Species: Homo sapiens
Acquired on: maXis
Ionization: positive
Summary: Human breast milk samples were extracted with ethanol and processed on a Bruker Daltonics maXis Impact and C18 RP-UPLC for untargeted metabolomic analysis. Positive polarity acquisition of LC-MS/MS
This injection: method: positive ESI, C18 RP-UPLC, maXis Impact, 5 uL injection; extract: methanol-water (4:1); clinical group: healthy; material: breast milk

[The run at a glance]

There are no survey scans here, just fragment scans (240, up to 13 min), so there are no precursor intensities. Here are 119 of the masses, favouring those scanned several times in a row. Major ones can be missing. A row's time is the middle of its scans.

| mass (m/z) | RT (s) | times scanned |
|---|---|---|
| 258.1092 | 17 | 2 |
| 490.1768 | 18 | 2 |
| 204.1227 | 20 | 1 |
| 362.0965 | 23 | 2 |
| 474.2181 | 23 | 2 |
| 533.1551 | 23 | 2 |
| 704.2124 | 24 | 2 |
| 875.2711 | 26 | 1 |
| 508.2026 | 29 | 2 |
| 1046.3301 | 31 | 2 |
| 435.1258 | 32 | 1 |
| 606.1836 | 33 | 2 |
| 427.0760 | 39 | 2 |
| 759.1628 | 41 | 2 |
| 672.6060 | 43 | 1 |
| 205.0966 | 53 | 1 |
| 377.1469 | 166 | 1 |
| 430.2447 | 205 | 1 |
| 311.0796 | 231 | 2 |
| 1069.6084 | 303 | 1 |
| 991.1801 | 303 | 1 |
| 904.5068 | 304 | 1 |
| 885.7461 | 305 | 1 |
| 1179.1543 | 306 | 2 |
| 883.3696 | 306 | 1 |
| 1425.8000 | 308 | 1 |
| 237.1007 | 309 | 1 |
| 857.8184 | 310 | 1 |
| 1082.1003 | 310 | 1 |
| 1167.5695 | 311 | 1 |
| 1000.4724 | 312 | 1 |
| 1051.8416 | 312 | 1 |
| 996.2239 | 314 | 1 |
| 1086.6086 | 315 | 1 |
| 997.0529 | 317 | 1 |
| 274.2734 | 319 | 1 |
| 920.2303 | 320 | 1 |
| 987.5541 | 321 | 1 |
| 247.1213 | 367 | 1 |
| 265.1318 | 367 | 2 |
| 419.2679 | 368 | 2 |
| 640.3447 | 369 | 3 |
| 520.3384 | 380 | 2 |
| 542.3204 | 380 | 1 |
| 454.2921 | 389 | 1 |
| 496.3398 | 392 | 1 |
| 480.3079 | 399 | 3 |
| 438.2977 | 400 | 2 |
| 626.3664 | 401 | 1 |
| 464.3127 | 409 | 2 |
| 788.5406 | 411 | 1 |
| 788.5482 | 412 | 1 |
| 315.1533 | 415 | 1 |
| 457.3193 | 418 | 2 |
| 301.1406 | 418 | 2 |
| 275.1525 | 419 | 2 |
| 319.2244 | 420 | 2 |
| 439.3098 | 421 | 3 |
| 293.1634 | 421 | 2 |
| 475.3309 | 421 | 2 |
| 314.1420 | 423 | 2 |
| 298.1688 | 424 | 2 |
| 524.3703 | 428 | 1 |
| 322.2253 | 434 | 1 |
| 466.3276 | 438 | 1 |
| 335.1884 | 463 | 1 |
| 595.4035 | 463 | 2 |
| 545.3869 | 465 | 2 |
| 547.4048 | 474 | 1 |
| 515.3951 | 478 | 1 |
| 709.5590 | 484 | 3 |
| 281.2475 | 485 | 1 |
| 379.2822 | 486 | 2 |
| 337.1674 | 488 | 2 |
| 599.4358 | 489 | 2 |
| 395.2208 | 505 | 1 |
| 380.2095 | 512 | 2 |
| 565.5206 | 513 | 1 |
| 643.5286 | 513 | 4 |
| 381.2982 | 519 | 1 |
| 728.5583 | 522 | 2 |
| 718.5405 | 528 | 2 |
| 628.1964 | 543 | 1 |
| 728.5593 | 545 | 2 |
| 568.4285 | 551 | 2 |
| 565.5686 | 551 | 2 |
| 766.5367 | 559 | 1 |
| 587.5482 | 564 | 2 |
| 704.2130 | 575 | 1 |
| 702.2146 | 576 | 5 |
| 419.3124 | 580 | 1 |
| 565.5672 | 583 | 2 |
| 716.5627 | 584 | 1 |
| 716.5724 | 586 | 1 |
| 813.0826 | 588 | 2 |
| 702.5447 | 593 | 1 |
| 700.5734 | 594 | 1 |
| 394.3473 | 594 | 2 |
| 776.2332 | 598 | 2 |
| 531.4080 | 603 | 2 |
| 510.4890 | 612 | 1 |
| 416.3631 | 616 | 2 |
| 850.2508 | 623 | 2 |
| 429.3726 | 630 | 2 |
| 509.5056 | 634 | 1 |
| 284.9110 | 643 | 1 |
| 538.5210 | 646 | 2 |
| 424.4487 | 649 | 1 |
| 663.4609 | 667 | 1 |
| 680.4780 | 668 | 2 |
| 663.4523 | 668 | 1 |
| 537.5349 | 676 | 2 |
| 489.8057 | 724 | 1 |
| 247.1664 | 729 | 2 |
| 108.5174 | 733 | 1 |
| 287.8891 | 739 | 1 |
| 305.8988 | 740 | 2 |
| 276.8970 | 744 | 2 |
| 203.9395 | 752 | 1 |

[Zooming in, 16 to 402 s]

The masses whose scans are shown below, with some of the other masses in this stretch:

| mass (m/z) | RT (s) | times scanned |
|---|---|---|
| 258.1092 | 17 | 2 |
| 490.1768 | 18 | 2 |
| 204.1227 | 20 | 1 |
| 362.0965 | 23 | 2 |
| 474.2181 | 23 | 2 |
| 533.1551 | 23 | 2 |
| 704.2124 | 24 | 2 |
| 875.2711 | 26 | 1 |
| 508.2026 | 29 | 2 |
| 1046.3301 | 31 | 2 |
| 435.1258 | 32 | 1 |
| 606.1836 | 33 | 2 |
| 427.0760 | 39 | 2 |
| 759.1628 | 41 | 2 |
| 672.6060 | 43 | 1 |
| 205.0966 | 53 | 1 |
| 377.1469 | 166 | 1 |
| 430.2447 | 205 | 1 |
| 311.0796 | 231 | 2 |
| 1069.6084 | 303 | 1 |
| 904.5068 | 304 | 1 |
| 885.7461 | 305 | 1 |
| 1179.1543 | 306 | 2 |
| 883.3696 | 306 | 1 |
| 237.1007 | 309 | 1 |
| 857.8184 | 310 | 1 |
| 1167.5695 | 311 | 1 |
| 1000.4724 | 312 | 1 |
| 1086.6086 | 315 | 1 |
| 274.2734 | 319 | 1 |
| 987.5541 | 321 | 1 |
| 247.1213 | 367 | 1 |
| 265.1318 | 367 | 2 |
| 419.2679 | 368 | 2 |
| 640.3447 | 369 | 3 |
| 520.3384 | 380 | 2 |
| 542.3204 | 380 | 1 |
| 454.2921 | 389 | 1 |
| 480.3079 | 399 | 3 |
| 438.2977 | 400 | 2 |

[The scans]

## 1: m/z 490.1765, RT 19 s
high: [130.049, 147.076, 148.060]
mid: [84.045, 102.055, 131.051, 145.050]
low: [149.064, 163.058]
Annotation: Probably not a sample metabolite as such: magnesium adduct ion, MgC17H30N4O11+. Estimated probability 0.56.

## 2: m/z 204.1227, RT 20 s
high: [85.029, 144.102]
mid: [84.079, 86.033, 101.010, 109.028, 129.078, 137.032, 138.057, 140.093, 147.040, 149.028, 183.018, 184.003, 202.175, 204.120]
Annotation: [M]+ of C9H18NO4; best candidate, uncertain: Acetylcarnitine, CC(=O)OC(CC(=O)O)C[N+](C)(C)C. A better scan would help confirm this. Estimated probability 0.54.
Peaks: 144.102 = C7H14NO2+; 109.028 = C6H5O2+; 85.029 = C4H5O2+
Candidates for C9H18NO4 [M]+, with the chance of each: Acetylcarnitine, CC(=O)OC(CC(=O)O)C[N+](C)(C)C, p=0.54; other, p=0.46

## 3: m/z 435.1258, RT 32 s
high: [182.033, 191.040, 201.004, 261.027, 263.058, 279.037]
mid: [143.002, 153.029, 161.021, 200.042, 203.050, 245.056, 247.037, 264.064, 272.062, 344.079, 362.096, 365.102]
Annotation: By mass alone: 153.029 C6H5N2O3+. Formula: undetermined. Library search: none.

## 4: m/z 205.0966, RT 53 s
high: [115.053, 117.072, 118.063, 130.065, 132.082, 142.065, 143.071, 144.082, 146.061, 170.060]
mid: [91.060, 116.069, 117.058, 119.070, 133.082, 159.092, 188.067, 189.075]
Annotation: Composition C11H13N2O2+; not identified further. A better scan would help confirm this. Much of the strong signal is not assigned to this ion.

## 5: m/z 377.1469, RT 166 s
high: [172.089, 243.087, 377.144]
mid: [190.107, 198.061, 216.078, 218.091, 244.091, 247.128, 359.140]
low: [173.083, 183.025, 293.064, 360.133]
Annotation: [M+H]+ of C17H20N4O6; best candidate, uncertain: Riboflavin, Cc1cc2nc3c(=O)[nH]c(=O)nc-3n(CC(O)C(O)C(O)CO)c2cc1C. Estimated probability 0.54. Class: Pteridines and derivatives. A better scan would help confirm this.
Peaks: 377.144 = C17H21N4O6+ (precursor); 243.087 = C12H11N4O2+; 216.078 = C13H12O3+•; 190.107 = C8H16NO4+; 172.089 = C12H12O+•
Candidates for C17H20N4O6 [M+H]+, with the chance of each: Riboflavin, Cc1cc2nc3c(=O)[nH]c(=O)nc-3n(CC(O)C(O)C(O)CO)c2cc1C, p=0.54; Cc1ccc2c(nc3c(=O)[nH]c(=O)nc-3n2CC(O)C(O)C(O)CO)c1C, p=0.07; other, p=0.39

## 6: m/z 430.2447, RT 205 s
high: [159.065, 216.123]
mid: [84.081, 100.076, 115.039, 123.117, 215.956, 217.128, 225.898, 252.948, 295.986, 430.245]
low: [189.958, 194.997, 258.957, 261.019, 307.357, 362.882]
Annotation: Ion formula probably C21H36NO8+. A better scan would help confirm this. Estimated probability 0.65.
Peaks: 430.245 = C21H36NO8+ (precursor); 216.123 = C10H18NO4+; 159.065 = C7H11O4+; 123.117 = C9H15+; 115.039 = C5H7O3+; 100.076 = C5H10NO+; 84.081 = C5H10N+

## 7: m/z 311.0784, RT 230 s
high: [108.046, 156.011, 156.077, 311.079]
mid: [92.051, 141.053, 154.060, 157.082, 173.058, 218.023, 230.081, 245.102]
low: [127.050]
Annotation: [M+H]+ of C12H14N4O4S, probably Sulfadimethoxine, COc1cc(NS(=O)(=O)c2ccc(N)cc2)nc(OC)n1. Estimated probability 0.78. Class: Benzene and substituted derivatives.
Peaks: 311.079 = C12H15N4O4S+ (precursor); 245.102 = C12H13N4O2+; 218.023 = C6H8N3O4S+ (piece *S(=O)(=O)Nc1cc(OC)nc(OC)n1); 173.058 = C9H7N3O+•; 156.077 = C6H10N3O2+ (piece *Nc1cc(OC)nc(OC)n1); 156.011 = C6H6NO2S+ (piece *S(=O)(=O)c1ccc(N)cc1); 127.050 = C5H7N2O2+
Candidates for C12H14N4O4S [M+H]+, with the chance of each: Sulfadimethoxine, COc1cc(NS(=O)(=O)c2ccc(N)cc2)nc(OC)n1, p=0.78; sulphamoprine, COc1cc(OC)nc(NS(=O)(=O)c2ccc(N)cc2)n1, p=0.09; Sulfadoxine, COc1ncnc(NS(=O)(=O)c2ccc(N)cc2)c1OC, p=0.05; other, p=0.08

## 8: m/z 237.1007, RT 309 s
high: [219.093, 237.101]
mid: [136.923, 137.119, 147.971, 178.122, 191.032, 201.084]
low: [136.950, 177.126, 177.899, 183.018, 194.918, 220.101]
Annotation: Ion formula probably C15H13N2O+. A better scan would help confirm this.

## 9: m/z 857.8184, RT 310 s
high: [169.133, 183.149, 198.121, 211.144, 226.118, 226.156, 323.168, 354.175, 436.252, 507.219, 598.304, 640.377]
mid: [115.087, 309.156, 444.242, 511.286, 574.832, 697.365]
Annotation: By mass alone: 115.087 C5H11N2O+. Formula: undetermined. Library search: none.

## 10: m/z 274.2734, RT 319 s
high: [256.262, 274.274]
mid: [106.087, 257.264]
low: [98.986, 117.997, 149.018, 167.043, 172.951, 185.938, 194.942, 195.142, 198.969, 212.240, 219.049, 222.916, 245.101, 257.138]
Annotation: Composition C16H36NO2+; not identified further.

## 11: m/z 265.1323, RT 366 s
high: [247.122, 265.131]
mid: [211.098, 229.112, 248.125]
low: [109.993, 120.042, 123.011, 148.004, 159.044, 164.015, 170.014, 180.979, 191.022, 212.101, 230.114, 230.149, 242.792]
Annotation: Neutral losses: H2O to 247.122, 2 H2O to 229.112. Formula: undetermined. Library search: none.

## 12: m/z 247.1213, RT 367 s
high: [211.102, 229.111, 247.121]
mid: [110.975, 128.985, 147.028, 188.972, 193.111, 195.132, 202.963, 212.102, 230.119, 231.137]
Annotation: Neutral losses: H2O to 229.111. Ranked ion formulas (unconfirmed): C9H19N4O2S+ 0.18. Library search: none.

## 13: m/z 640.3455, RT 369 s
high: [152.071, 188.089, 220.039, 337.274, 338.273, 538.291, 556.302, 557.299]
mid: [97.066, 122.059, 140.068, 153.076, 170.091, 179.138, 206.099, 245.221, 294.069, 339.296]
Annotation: Tentatively Hexosyl LPE 18:2, CCCCCC=CCC=CCCCCCCCC(=O)OC(CO)COP(=O)(O)OCCNC1OC(CO)C(O)C(O)C1O or a related isomer (C29H54NO12P, [M+H]+). A better scan would help confirm this. Estimated probability 0.52.
Peaks: 556.302 = C28H47NO8P+; 538.291 = C28H45NO7P+; 337.274 = C21H37O3+; 153.076 = C5H13O5+; 152.071 = C8H10NO2+
Candidates for C29H54NO12P [M+H]+, with the chance of each: Hexosyl LPE 18:2, CCCCCC=CCC=CCCCCCCCC(=O)OC(CO)COP(=O)(O)OCCNC1OC(CO)C(O)C(O)C1O, p=0.26; CCCCCC=CCC=CCCCCCCCC(=O)OC(CO)COP(=O)(O)OCCNCC1(O)OCC(O)C(O)C1O, p=0.14; CCCCCC=CCC=CCCCCCCCC(=O)OCC(O)COP(=O)(O)OCCNCC1(O)OCC(O)C(O)C1O, p=0.13; other, p=0.47

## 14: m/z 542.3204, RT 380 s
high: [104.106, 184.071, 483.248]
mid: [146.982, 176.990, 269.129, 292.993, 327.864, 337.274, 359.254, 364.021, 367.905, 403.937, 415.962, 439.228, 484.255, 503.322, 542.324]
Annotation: A weak lead: LPC 18:2, C26H50NO7P, [M+Na]+. Estimated probability 0.59.
Peaks: 542.324 = C26H50NNaO7P+ (precursor); 483.248 = C23H41NaO7P+; 359.254 = C21H36NaO3+; 337.274 = C21H37O3+; 146.982 = C2H5NaO4P+; 104.106 = C5H14NO+

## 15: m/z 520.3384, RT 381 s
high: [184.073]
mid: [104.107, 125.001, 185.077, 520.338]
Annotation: Elutes with scan 14, and the two masses fit one molecule, C26H50NO7P, as [M+Na]+ there and [M+H]+ here. Fragments are those of a lysophosphatidylcholine. Mass fits LPC 18:2, C26H50NO7P, as [M+H]+.
Peaks: 520.338 = C26H51NO7P+ (precursor); 184.073 = C5H15NO4P+; 104.107 = C5H14NO+

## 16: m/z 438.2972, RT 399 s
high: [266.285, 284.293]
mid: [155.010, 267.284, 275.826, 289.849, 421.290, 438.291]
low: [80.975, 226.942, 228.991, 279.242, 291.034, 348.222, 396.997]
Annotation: A weak lead: LPE O-16:1, C21H44NO6P, [M+H]+. A better scan would help confirm this. Estimated probability 0.55.
Peaks: 284.293 = C18H38NO+; 266.285 = C18H36N+; 155.010 = C3H8O5P+

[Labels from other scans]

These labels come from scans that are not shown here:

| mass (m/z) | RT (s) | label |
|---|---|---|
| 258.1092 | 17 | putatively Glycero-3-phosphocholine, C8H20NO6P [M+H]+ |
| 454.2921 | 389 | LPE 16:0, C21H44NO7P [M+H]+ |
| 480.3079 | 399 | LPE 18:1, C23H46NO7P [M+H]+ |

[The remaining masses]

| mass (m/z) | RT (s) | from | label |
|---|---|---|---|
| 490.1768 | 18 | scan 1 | probably a magnesium adduct ion |
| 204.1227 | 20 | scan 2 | tentatively Acetylcarnitine, C9H18NO4 [M]+ |
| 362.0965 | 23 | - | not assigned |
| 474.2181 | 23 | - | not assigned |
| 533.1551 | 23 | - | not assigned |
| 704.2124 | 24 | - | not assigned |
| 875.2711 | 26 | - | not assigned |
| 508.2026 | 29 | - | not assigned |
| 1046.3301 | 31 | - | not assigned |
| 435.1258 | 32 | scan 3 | not assigned |
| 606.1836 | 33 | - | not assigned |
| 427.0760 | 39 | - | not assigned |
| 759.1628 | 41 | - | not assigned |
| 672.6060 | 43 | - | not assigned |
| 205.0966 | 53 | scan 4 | probably C11H13N2O2+ (the spectrum may be mixed) |
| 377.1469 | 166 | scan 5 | tentatively Riboflavin, C17H20N4O6 [M+H]+ |
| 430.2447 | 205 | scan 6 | tentatively C21H36NO8+ |
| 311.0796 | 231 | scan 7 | likely Sulfadimethoxine, C12H14N4O4S [M+H]+, often an added standard |
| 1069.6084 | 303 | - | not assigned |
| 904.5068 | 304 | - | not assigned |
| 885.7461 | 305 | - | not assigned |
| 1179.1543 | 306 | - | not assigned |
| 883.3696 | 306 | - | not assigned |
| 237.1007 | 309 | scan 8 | tentatively C15H13N2O+ |
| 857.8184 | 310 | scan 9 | not assigned |
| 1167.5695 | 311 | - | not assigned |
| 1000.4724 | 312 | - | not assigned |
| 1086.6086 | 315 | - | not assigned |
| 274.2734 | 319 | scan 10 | probably C16H36NO2+ |
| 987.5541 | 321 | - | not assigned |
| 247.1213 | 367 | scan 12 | not assigned |
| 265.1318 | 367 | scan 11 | not assigned |
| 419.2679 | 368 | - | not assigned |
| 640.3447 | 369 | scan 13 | tentatively Hexosyl LPE 18:2 or an isomer, C29H54NO12P [M+H]+ |
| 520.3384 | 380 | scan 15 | LPC 18:2, C26H50NO7P [M+H]+ |
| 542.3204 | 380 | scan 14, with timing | probably [M+Na]+ of the molecule that gives 520.3384 (LPC 18:2) |
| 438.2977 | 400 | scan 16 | tentatively LPE O-16:1, C21H44NO6P [M+H]+ |

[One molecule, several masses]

- At 380 s, 2 masses probably come from one molecule, LPC 18:2 (C26H50NO7P): 520.3384 [M+H]+ and 542.3204 [M+Na]+.